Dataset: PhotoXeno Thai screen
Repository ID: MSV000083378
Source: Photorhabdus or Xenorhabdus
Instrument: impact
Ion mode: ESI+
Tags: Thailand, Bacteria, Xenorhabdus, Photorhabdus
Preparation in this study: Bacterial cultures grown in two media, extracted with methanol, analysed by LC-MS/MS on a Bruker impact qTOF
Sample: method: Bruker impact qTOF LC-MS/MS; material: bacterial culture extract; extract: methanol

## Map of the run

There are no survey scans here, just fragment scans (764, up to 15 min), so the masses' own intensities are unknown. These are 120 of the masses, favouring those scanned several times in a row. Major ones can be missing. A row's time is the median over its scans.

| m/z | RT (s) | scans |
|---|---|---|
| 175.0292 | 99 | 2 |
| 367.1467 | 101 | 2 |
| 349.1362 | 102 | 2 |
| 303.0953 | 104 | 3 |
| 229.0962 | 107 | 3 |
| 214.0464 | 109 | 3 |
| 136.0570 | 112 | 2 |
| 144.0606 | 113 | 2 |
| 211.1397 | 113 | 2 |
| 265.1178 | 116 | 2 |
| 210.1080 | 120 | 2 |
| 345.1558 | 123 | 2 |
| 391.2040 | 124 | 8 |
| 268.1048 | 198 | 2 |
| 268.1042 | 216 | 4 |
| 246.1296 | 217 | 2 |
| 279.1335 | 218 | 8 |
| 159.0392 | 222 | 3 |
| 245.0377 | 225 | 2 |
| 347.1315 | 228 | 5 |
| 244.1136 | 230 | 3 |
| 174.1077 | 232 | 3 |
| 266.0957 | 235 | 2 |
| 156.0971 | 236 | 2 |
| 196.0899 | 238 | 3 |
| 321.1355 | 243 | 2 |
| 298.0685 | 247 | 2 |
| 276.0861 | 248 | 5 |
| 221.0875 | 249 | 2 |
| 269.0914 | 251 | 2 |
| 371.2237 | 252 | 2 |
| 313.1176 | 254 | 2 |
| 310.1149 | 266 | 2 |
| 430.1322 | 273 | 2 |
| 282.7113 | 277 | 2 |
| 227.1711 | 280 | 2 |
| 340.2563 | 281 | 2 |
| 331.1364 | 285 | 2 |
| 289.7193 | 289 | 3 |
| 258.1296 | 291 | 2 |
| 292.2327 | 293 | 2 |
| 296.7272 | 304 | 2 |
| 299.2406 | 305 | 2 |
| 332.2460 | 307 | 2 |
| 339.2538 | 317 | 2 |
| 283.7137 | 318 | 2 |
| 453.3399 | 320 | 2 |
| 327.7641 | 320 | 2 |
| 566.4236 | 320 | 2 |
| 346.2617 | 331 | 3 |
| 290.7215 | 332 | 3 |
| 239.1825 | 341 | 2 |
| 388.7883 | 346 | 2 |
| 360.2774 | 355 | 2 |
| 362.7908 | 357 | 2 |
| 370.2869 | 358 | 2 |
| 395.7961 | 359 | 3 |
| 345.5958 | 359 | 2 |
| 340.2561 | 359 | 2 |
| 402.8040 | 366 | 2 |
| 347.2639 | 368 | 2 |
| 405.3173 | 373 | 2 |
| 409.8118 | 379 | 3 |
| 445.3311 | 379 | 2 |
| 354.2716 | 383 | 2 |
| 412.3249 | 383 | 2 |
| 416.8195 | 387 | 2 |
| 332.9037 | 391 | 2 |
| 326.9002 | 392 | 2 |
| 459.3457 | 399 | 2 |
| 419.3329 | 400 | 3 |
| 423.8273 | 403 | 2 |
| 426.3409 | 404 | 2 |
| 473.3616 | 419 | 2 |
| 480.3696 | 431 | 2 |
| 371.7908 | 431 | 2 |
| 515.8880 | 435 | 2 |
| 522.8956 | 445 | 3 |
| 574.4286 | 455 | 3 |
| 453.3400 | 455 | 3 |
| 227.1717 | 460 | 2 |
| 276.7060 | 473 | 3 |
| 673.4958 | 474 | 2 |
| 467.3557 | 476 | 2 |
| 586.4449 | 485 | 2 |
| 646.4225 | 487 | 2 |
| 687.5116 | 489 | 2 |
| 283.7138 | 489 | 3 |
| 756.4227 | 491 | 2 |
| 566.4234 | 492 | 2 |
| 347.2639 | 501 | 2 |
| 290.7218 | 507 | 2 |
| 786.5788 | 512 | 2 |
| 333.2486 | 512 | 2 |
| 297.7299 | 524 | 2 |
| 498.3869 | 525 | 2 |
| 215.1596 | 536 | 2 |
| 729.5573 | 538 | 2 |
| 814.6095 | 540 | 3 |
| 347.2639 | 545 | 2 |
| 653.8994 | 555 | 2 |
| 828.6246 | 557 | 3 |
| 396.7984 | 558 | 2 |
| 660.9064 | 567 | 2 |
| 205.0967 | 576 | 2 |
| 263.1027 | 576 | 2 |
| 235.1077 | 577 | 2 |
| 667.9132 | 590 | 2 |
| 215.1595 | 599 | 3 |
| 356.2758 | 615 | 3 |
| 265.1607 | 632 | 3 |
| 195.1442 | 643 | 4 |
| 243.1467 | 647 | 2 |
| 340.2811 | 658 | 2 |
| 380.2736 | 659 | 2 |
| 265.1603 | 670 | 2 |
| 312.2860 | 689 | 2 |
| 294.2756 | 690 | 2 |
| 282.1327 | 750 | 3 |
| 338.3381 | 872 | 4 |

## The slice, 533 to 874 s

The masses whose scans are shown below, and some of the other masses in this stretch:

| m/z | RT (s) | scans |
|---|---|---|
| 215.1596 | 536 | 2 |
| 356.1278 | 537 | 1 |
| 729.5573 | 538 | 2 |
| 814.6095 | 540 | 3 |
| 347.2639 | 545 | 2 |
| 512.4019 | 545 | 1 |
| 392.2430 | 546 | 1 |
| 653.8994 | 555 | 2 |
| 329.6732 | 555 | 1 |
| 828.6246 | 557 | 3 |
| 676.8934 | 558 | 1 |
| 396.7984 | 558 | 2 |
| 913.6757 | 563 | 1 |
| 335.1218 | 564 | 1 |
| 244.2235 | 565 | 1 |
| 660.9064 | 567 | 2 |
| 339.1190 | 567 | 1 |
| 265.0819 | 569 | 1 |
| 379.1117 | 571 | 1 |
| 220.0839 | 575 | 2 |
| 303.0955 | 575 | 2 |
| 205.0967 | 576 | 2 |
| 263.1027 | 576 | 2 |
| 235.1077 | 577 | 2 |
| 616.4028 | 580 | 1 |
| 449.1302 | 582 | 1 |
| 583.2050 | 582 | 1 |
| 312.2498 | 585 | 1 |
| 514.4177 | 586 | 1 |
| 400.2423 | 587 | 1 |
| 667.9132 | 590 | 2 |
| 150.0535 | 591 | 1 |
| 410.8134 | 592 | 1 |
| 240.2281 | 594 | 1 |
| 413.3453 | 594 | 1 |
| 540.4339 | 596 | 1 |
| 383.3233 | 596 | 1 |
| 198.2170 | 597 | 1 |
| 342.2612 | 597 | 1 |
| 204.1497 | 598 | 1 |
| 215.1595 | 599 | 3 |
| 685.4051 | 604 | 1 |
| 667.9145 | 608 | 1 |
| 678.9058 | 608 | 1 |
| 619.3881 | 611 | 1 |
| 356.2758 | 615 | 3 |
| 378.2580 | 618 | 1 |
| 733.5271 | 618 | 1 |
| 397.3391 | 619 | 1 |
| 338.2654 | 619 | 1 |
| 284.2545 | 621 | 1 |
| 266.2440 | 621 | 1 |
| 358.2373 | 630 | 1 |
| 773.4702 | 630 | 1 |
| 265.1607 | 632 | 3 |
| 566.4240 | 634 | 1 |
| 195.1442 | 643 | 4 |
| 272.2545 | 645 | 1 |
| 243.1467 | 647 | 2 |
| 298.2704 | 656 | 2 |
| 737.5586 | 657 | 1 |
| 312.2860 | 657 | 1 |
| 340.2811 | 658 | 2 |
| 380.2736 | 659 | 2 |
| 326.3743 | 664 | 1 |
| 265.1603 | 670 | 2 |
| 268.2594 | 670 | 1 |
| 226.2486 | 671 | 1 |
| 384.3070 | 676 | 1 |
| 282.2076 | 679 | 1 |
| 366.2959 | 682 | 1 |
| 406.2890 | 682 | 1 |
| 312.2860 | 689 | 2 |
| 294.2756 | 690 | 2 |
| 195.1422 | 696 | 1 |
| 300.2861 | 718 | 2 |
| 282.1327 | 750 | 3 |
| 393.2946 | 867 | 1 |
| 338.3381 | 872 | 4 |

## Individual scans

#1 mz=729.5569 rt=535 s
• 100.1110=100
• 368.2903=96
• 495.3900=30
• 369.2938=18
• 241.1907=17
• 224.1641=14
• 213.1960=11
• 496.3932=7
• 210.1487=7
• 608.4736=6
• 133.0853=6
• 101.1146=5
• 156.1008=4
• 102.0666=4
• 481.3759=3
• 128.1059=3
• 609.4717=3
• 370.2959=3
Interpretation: Likely formula C41H72N6O5 ([M+H]+, ion C41H73N6O5+). Confidence 0.95.
Assigned peaks: 241.1907 C13H25N2O2+; 224.1641 C13H22NO2+; 213.1960 C12H25N2O+; 210.1487 C12H20NO2+; 100.1110 C6H14N+

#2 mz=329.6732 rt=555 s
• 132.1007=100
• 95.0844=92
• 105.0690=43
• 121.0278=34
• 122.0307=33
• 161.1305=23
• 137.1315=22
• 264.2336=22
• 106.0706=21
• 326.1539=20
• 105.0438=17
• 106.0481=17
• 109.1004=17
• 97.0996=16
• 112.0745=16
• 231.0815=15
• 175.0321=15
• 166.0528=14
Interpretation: Fragments with one fitting formula: 106.0481 C3H8NO3+, 97.0996 C7H13+. No formula scored well. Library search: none.

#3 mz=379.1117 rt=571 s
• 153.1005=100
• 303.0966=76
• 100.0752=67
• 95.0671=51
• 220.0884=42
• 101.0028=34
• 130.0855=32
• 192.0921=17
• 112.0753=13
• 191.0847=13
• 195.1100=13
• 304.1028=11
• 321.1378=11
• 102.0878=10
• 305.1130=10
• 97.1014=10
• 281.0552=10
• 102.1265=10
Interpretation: Losses from the precursor: C2H2O3 to 305.1130. Fragments with one fitting formula: 102.1265 C6H16N+, 97.1014 C7H13+. No formula scored well. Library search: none.

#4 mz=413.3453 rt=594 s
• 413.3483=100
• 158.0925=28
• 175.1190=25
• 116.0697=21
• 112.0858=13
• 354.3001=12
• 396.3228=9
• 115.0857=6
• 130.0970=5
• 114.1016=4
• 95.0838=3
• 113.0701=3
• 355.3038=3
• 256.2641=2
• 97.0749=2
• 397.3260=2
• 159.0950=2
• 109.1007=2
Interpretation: Neutral formula C22H44N4O3 ([M+H]+); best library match C16:0 N-Acyl Arginine, SMILES CCCCCCCCCCCCCCCC(=O)NC(CCCN=C(N)N)C(=O)O. Chain isomers are possible.
Assigned peaks: 413.3483 C22H45N4O3+ (precursor); 396.3228 C22H42N3O3+ (loss of NH3); 354.3001 C21H40NO3+ (loss of CH5N3); 256.2641 C16H34NO+; 175.1190 C6H15N4O2+; 158.0925 C6H12N3O2+; 130.0970 C5H12N3O+; 116.0697 C5H10NO2+; 115.0857 C5H11N2O+; 114.1016 C5H12N3+; 113.0701 C5H9N2O+; 112.0858 C5H10N3+; 109.1007 C8H13+; 97.0749 C5H9N2+; 95.0838 C7H11+

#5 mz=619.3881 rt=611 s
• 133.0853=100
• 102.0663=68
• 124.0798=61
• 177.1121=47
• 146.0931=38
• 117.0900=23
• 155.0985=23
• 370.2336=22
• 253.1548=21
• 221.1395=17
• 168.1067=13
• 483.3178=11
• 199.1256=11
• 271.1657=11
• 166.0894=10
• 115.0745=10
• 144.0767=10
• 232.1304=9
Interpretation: Best ion formula, uncertain: C28H59O14+. Confidence 0.56.
Assigned peaks: 483.3178 C23H47O10+; 271.1657 C18H23O2+; 253.1548 C18H21O+; 221.1395 C10H21O5+; 177.1121 C8H17O4+; 133.0853 C6H13O3+; 117.0900 C6H13O2+; 115.0745 C6H11O2+

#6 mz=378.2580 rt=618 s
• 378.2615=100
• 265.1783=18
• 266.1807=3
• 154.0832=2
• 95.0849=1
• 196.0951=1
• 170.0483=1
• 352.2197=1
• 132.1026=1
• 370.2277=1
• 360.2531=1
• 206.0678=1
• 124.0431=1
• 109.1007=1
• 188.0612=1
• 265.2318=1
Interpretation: Likely formula C20H37NO4 ([M+Na]+, ion C20H37NNaO4+). Another ion of the same compound would help confirm this. Confidence 0.90.
Assigned peaks: 378.2615 C20H37NNaO4+ (precursor); 360.2531 C20H35NNaO3+ (loss of H2O); 154.0832 C6H13NNaO2+; 132.1026 C6H14NO2+; 95.0849 C7H11+

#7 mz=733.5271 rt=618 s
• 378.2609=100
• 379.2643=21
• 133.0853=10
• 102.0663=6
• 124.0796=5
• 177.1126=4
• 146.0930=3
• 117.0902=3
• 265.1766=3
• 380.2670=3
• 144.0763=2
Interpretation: Comes out with scan 6, and together they fit one molecule, C20H37NO4, as [M+Na]+ there and [2M+Na]+ here. So this ion is probably C40H74N2NaO8+.

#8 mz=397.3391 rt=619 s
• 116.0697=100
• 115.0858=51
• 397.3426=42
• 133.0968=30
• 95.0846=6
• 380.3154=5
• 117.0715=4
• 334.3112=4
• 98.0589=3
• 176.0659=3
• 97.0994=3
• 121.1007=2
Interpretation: Likely formula C23H44N2O3 ([M+H]+, ion C23H45N2O3+). Confidence 1.00.
Assigned peaks: 397.3426 C23H45N2O3+ (precursor); 380.3154 C23H42NO3+ (loss of NH3); 133.0968 C5H13N2O2+; 116.0697 C5H10NO2+; 115.0858 C5H11N2O+; 95.0846 C7H11+

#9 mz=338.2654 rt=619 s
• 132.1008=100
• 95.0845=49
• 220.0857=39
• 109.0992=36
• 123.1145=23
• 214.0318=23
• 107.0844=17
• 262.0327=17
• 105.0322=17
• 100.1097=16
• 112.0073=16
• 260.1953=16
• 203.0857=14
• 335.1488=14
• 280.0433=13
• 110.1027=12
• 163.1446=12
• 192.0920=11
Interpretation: Best ion formula, uncertain: C20H36NO3+. Confidence 0.86.
Assigned peaks: 132.1008 C6H14NO2+; 123.1145 C9H15+; 109.0992 C8H13+; 107.0844 C8H11+; 105.0322 C7H5O+; 100.1097 C6H14N+; 95.0845 C7H11+

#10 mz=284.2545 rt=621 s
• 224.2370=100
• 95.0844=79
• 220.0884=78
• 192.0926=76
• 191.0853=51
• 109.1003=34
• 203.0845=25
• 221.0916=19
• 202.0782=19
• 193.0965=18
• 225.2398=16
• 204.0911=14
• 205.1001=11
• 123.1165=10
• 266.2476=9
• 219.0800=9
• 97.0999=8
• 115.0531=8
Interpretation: The ion is C17H34NO2+. Some main peaks are unassigned, so the spectrum may be mixed.

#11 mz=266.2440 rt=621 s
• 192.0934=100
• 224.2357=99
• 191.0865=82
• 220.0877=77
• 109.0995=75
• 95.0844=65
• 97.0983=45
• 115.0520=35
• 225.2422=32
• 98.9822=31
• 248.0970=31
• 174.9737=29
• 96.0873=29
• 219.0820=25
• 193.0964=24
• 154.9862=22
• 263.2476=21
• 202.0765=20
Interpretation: The ion is C17H32NO+. A better scan would help confirm this. Some main peaks are unassigned, so the spectrum may be mixed.

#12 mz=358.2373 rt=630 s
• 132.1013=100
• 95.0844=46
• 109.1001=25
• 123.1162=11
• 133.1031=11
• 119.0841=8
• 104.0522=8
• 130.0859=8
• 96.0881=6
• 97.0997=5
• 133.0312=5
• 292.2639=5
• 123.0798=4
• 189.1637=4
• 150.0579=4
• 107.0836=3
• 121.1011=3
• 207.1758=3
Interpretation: Best ion formula, uncertain: C19H36NO3S+. Confidence 0.51.
Assigned peaks: 292.2639 C19H34NO+ (loss of H2O2S); 189.1637 C14H21+; 133.0312 C5H9O2S+; 132.1013 C6H14NO2+; 130.0859 C6H12NO2+; 123.1162 C9H15+; 123.0798 C8H11O+; 119.0841 C9H11+; 109.1001 C8H13+; 104.0522 C4H10NS+; 97.0997 C7H13+; 95.0844 C7H11+

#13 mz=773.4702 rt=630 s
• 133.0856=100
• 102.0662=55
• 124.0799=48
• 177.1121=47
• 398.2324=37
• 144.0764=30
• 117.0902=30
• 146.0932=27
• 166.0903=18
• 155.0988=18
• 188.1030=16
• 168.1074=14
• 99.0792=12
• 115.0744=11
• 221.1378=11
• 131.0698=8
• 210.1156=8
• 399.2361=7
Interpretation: Best ion formula, uncertain: C38H74N2NaO8S2+. A better scan would help confirm this. Confidence 0.76.
Assigned peaks: 210.1156 C8H20NO3S+; 188.1030 C10H15NNaO+; 166.0903 C6H16NO2S+; 146.0932 C8H13NNa+; 144.0764 C8H11NNa+; 131.0698 C6H11O3+; 117.0902 C6H13O2+; 115.0744 C6H11O2+; 99.0792 C6H11O+

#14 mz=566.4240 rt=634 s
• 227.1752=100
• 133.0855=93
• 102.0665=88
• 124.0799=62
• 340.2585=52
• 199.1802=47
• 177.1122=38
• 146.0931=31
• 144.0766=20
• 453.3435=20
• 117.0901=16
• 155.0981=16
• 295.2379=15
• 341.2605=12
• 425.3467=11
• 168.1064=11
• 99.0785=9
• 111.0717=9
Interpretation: Likely formula C30H55N5O5 ([M+H]+, ion C30H56N5O5+). Confidence 0.84. Class: Carboxylic acids and derivatives.
Assigned peaks: 340.2585 C18H34N3O3+; 227.1752 C12H23N2O2+; 199.1802 C11H23N2O+; 144.0766 C5H10N3O2+; 117.0901 C6H13O2+; 102.0665 C3H8N3O+
Chance of each structure for C30H55N5O5 [M+H]+: CC(C)CC1NC(=O)C(CC(C)C)NC(=O)C(CC(C)C)NC(=O)C(CC(C)C)NC(=O)C(CC(C)C)NC1=O 7%; Viscumamide, CCC(C)C1NC(=O)C(CC(C)C)NC(=O)C(C(C)CC)NC(=O)C(CC(C)C)NC(=O)C(CC(C)C)NC1=O 3%; none of these 90%

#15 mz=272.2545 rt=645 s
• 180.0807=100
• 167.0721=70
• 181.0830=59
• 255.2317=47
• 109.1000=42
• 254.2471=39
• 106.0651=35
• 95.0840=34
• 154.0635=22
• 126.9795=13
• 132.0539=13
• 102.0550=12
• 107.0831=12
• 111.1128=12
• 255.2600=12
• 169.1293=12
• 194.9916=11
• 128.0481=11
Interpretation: Best ion formula, uncertain: C16H34NO2+. A better scan would help confirm this. Some main peaks are unassigned, so the spectrum may be mixed.

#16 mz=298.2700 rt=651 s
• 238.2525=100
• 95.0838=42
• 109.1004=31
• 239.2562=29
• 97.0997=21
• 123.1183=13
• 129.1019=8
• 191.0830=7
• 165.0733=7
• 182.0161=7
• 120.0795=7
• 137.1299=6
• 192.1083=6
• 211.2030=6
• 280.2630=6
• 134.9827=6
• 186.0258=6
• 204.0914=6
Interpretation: Best ion formula, uncertain: C18H36NO2+. Confidence 0.87.
Assigned peaks: 280.2630 C18H34NO+ (loss of H2O); 238.2525 C16H32N+ (loss of C2H4O2); 211.2030 C14H27O+ (loss of C4H9NO); 137.1299 C10H17+; 120.0795 C8H10N+; 109.1004 C8H13+; 97.0997 C7H13+; 95.0838 C7H11+

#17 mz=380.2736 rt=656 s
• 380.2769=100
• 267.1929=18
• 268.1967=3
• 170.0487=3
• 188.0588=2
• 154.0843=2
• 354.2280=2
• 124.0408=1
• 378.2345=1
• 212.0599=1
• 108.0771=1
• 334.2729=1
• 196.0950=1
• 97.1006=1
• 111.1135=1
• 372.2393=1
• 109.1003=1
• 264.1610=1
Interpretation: [M+Na]+ of C20H39NO4; a weak lead is 3-hydroxytetradecanoyl leucine, CCCCCCCCCCCC(O)CC(=O)NC(CC(C)C)C(=O)O or something close to it. Confidence 0.53.
Assigned peaks: 380.2769 C20H39NNaO4+ (precursor); 334.2729 C19H37NNaO2+ (loss of CH2O2); 108.0771 C5H11NNa+; 97.1006 C7H13+
Chance of each structure for C20H39NO4 [M+Na]+: 3-hydroxytetradecanoyl leucine, CCCCCCCCCCCC(O)CC(=O)NC(CC(C)C)C(=O)O 32%; none of these 68%

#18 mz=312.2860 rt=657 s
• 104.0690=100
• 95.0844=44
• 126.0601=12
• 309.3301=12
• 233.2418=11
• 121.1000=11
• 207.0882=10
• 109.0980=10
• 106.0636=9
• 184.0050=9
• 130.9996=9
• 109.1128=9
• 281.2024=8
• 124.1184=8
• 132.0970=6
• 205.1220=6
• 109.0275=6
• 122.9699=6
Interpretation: Fragments with one fitting formula: 104.0690 C4H10NO2+. Formula candidates: C19H38NO2+ 0.24. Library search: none.

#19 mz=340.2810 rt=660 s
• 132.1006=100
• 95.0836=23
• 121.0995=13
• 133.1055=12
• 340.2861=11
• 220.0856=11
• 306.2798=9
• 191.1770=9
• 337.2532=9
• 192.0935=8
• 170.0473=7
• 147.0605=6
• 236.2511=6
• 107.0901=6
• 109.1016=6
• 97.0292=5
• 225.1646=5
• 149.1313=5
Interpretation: Best ion formula, uncertain: C20H38NO3+. Confidence 0.74.
Assigned peaks: 340.2861 C20H38NO3+ (precursor); 191.1770 C14H23+; 149.1313 C11H17+; 132.1006 C6H14NO2+; 121.0995 C9H13+; 109.1016 C8H13+; 97.0292 C5H5O2+; 95.0836 C7H11+

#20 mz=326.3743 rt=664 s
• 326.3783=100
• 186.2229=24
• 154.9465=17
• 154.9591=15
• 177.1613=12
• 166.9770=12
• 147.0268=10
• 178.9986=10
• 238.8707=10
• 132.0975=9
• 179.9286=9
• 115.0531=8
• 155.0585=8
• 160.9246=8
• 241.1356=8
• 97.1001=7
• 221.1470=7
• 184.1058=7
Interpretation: Best ion formula, uncertain: C22H48N+. A better scan would help confirm this.

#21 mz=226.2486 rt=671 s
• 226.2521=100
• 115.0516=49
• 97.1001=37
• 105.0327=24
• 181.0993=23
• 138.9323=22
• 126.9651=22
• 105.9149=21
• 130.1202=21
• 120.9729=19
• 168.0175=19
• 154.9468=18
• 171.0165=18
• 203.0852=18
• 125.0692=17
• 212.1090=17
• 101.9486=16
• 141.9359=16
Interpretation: The ion is C15H32N+. May be an in-source fragment. Some main peaks are unassigned, so the spectrum may be mixed.

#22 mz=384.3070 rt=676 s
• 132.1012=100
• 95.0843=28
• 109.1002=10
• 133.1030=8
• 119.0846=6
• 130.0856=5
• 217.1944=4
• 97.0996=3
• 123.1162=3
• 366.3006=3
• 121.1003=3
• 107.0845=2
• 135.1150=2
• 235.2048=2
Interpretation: Best ion formula, uncertain: C22H42NO4+. Confidence 0.89.
Assigned peaks: 132.1012 C6H14NO2+; 130.0856 C6H12NO2+; 119.0846 C9H11+; 109.1002 C8H13+; 95.0843 C7H11+

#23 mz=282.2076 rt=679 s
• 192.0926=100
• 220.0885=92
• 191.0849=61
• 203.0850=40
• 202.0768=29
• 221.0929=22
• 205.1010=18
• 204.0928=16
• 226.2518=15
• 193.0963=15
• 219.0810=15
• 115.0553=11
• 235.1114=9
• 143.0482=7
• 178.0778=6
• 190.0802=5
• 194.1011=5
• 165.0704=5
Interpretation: Likely calcium adduct ion: CaC15H32NO+. Confidence 0.62.

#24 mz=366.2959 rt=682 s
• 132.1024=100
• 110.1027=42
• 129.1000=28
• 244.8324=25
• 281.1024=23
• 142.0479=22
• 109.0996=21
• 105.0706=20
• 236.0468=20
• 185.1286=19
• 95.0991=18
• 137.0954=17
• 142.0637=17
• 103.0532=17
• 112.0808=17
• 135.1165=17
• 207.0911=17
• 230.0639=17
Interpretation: The ion is C22H40NO3+. A better scan would help confirm this. Some main peaks are unassigned, so the spectrum may be mixed.

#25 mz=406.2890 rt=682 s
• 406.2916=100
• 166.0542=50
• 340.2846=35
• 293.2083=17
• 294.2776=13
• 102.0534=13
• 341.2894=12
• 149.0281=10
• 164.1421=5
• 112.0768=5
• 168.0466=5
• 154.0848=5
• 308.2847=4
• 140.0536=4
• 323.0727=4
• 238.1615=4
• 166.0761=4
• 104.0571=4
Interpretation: Likely formula C22H41NO4 ([M+Na]+, ion C22H41NNaO4+). Confidence 0.78. Class: Carboxylic acids and derivatives. Another ion of the same compound would help confirm this.
Assigned peaks: 406.2916 C22H41NNaO4+ (precursor); 340.2846 C20H38NO3+ (loss of C2H3NaO); 164.1421 C11H18N+; 112.0768 C6H10NO+; 102.0534 C4H8NO2+

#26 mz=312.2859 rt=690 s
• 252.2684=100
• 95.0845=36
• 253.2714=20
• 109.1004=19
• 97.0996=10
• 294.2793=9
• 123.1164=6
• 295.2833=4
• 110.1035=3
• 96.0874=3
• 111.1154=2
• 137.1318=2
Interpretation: Best ion formula, uncertain: C19H38NO2+. A better scan would help confirm this. Confidence 0.84.
Assigned peaks: 294.2793 C19H36NO+ (loss of H2O); 252.2684 C17H34N+ (loss of C2H4O2); 123.1164 C9H15+; 109.1004 C8H13+; 97.0996 C7H13+; 95.0845 C7H11+

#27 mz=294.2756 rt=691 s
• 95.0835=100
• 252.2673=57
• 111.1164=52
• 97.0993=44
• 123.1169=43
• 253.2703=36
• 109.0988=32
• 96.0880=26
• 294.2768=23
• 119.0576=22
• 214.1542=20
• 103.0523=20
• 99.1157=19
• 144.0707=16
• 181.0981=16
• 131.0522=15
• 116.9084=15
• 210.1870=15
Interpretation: Best ion formula, uncertain: C19H36NO+. Another ion of the same compound would help confirm this. Confidence 0.52.
Assigned peaks: 294.2768 C19H36NO+ (precursor); 252.2673 C17H34N+ (loss of C2H2O); 123.1169 C9H15+; 111.1164 C8H15+; 109.0988 C8H13+; 103.0523 C8H7+; 99.1157 C7H15+; 97.0993 C7H13+; 95.0835 C7H11+

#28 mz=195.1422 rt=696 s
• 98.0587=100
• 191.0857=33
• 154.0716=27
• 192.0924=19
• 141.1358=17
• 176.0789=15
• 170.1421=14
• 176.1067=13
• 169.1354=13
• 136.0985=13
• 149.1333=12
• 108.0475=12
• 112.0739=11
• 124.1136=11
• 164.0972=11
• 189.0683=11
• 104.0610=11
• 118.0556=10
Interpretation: No formula scored well. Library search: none.

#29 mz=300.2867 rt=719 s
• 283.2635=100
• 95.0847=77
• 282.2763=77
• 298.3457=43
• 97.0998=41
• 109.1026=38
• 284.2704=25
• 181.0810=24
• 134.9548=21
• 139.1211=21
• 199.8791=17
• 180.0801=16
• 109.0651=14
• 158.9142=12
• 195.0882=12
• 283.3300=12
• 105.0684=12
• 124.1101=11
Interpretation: [M+H]+ of C18H37NO2; probably Palmitoylethanolamide, CCCCCCCCCCCCCCCC(=O)NCCO or a near isomer. Confidence 0.79.
Assigned peaks: 283.2635 C18H35O2+ (loss of NH3); 282.2763 C18H36NO+ (loss of H2O); 124.1101 C8H14N+; 109.0651 C7H9O+; 105.0684 C8H9+; 97.0998 C7H13+; 95.0847 C7H11+
Chance of each structure for C18H37NO2 [M+H]+: Palmitoylethanolamide, CCCCCCCCCCCCCCCC(=O)NCCO 34%; none of these 66%

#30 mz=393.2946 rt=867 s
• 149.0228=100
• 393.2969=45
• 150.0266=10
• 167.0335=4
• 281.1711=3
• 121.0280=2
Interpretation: Likely formula C22H42O4 ([M+Na]+, ion C22H42NaO4+).

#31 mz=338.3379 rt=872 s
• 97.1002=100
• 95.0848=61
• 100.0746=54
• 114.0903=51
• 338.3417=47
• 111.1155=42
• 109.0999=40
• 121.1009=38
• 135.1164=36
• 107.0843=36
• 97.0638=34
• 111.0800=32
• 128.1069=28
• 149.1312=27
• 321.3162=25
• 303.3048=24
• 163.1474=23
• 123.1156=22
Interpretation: A weak lead: FA 22:1 amide, C22H43NO, [M+H]+. Confidence 0.51.
Assigned peaks: 338.3417 C22H44NO+ (precursor); 321.3162 C22H41O+ (loss of NH3); 303.3048 C22H39+ (loss of H2O + NH3); 163.1474 C12H19+; 149.1312 C11H17+; 135.1164 C10H15+; 128.1069 C7H14NO+; 123.1156 C9H15+; 121.1009 C9H13+; 114.0903 C6H12NO+; 111.1155 C8H15+; 111.0800 C7H11O+; 109.0999 C8H13+; 107.0843 C8H11+; 100.0746 C5H10NO+; 97.1002 C7H13+; 97.0638 C6H9O+; 95.0848 C7H11+

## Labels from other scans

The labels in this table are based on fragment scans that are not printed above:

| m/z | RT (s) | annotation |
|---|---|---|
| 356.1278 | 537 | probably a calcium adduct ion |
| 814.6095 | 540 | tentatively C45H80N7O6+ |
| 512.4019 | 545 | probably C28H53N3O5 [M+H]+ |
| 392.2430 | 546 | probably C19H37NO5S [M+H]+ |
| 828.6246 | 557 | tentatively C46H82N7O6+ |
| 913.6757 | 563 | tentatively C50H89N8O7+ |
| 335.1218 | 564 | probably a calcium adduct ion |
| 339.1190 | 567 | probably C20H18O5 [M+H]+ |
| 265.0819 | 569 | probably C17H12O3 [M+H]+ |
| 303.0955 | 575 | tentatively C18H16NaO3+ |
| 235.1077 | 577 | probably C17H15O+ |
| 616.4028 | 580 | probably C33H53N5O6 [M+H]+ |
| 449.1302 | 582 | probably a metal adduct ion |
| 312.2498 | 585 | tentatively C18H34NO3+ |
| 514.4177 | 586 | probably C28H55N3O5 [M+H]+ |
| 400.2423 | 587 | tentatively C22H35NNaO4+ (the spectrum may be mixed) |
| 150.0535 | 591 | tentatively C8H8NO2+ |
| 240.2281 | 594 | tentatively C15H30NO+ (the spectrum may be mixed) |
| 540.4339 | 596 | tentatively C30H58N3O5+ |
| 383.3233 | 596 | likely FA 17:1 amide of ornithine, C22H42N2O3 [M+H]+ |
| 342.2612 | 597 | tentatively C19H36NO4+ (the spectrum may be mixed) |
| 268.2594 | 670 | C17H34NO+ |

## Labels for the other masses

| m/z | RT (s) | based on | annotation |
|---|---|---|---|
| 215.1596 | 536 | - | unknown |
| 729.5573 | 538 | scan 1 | probably C41H72N6O5 [M+H]+ |
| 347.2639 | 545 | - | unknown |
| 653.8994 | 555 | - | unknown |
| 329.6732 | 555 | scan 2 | unknown |
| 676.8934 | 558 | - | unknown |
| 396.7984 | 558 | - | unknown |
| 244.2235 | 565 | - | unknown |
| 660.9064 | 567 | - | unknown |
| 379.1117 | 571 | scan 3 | unknown |
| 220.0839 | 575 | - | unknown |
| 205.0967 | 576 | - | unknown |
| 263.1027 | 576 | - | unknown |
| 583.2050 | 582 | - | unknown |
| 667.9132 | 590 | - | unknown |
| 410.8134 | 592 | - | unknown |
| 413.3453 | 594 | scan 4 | putatively C16:0 N-Acyl Arginine or an isomer, C22H44N4O3 [M+H]+ |
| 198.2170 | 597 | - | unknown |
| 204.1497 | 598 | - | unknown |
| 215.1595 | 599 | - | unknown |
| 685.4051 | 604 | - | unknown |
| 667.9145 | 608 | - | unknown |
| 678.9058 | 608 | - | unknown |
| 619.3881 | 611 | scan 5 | tentatively C28H59O14+ |
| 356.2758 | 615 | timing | probably [M+H]+ of the molecule that gives 378.2580 (C20H37NO4) |
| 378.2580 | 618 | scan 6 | probably C20H37NO4 [M+Na]+ |
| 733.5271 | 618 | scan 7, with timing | probably [2M+Na]+ of the molecule that gives 378.2580 (C20H37NO4) |
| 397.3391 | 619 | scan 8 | probably C23H44N2O3 [M+H]+ |
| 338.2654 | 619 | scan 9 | tentatively C20H36NO3+ |
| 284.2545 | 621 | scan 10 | probably C17H34NO2+ (the spectrum may be mixed) |
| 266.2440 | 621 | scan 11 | probably C17H32NO+ (the spectrum may be mixed) |
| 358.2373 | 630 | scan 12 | tentatively C19H36NO3S+ |
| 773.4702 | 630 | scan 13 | tentatively C38H74N2NaO8S2+ |
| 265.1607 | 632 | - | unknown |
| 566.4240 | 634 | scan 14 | probably C30H55N5O5 [M+H]+ |
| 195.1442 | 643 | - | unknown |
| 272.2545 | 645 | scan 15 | tentatively C16H34NO2+ (the spectrum may be mixed) |
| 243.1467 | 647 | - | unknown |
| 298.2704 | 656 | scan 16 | tentatively C18H36NO2+ |
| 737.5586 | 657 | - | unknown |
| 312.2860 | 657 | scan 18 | unknown |
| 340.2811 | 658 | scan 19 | tentatively C20H38NO3+ |
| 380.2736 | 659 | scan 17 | tentatively 3-hydroxytetradecanoyl leucine or an isomer, C20H39NO4 [M+Na]+ |
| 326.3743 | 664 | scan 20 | tentatively C22H48N+ |
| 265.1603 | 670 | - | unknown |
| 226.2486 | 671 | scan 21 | probably C15H32N+ (the spectrum may be mixed) |
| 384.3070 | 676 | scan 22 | tentatively C22H42NO4+ |
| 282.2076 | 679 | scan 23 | probably a calcium adduct ion |
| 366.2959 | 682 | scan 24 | probably C22H40NO3+ (the spectrum may be mixed) |
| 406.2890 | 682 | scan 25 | probably C22H41NO4 [M+Na]+ |
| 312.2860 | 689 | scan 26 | tentatively C19H38NO2+ |
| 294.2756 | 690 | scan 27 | tentatively C19H36NO+ |
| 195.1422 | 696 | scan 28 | unknown |
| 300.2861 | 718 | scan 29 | likely Palmitoylethanolamide or an isomer, C18H37NO2 [M+H]+ |
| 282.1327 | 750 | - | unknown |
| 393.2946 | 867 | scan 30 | probably C22H42O4 [M+Na]+ |
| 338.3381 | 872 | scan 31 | tentatively FA 22:1 amide, C22H43NO [M+H]+, usually a lab contaminant |

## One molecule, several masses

- At 618 s, 3 masses probably come from one molecule, C20H37NO4: 378.2580 [M+Na]+, 356.2758 [M+H]+ and 733.5271 [2M+Na]+.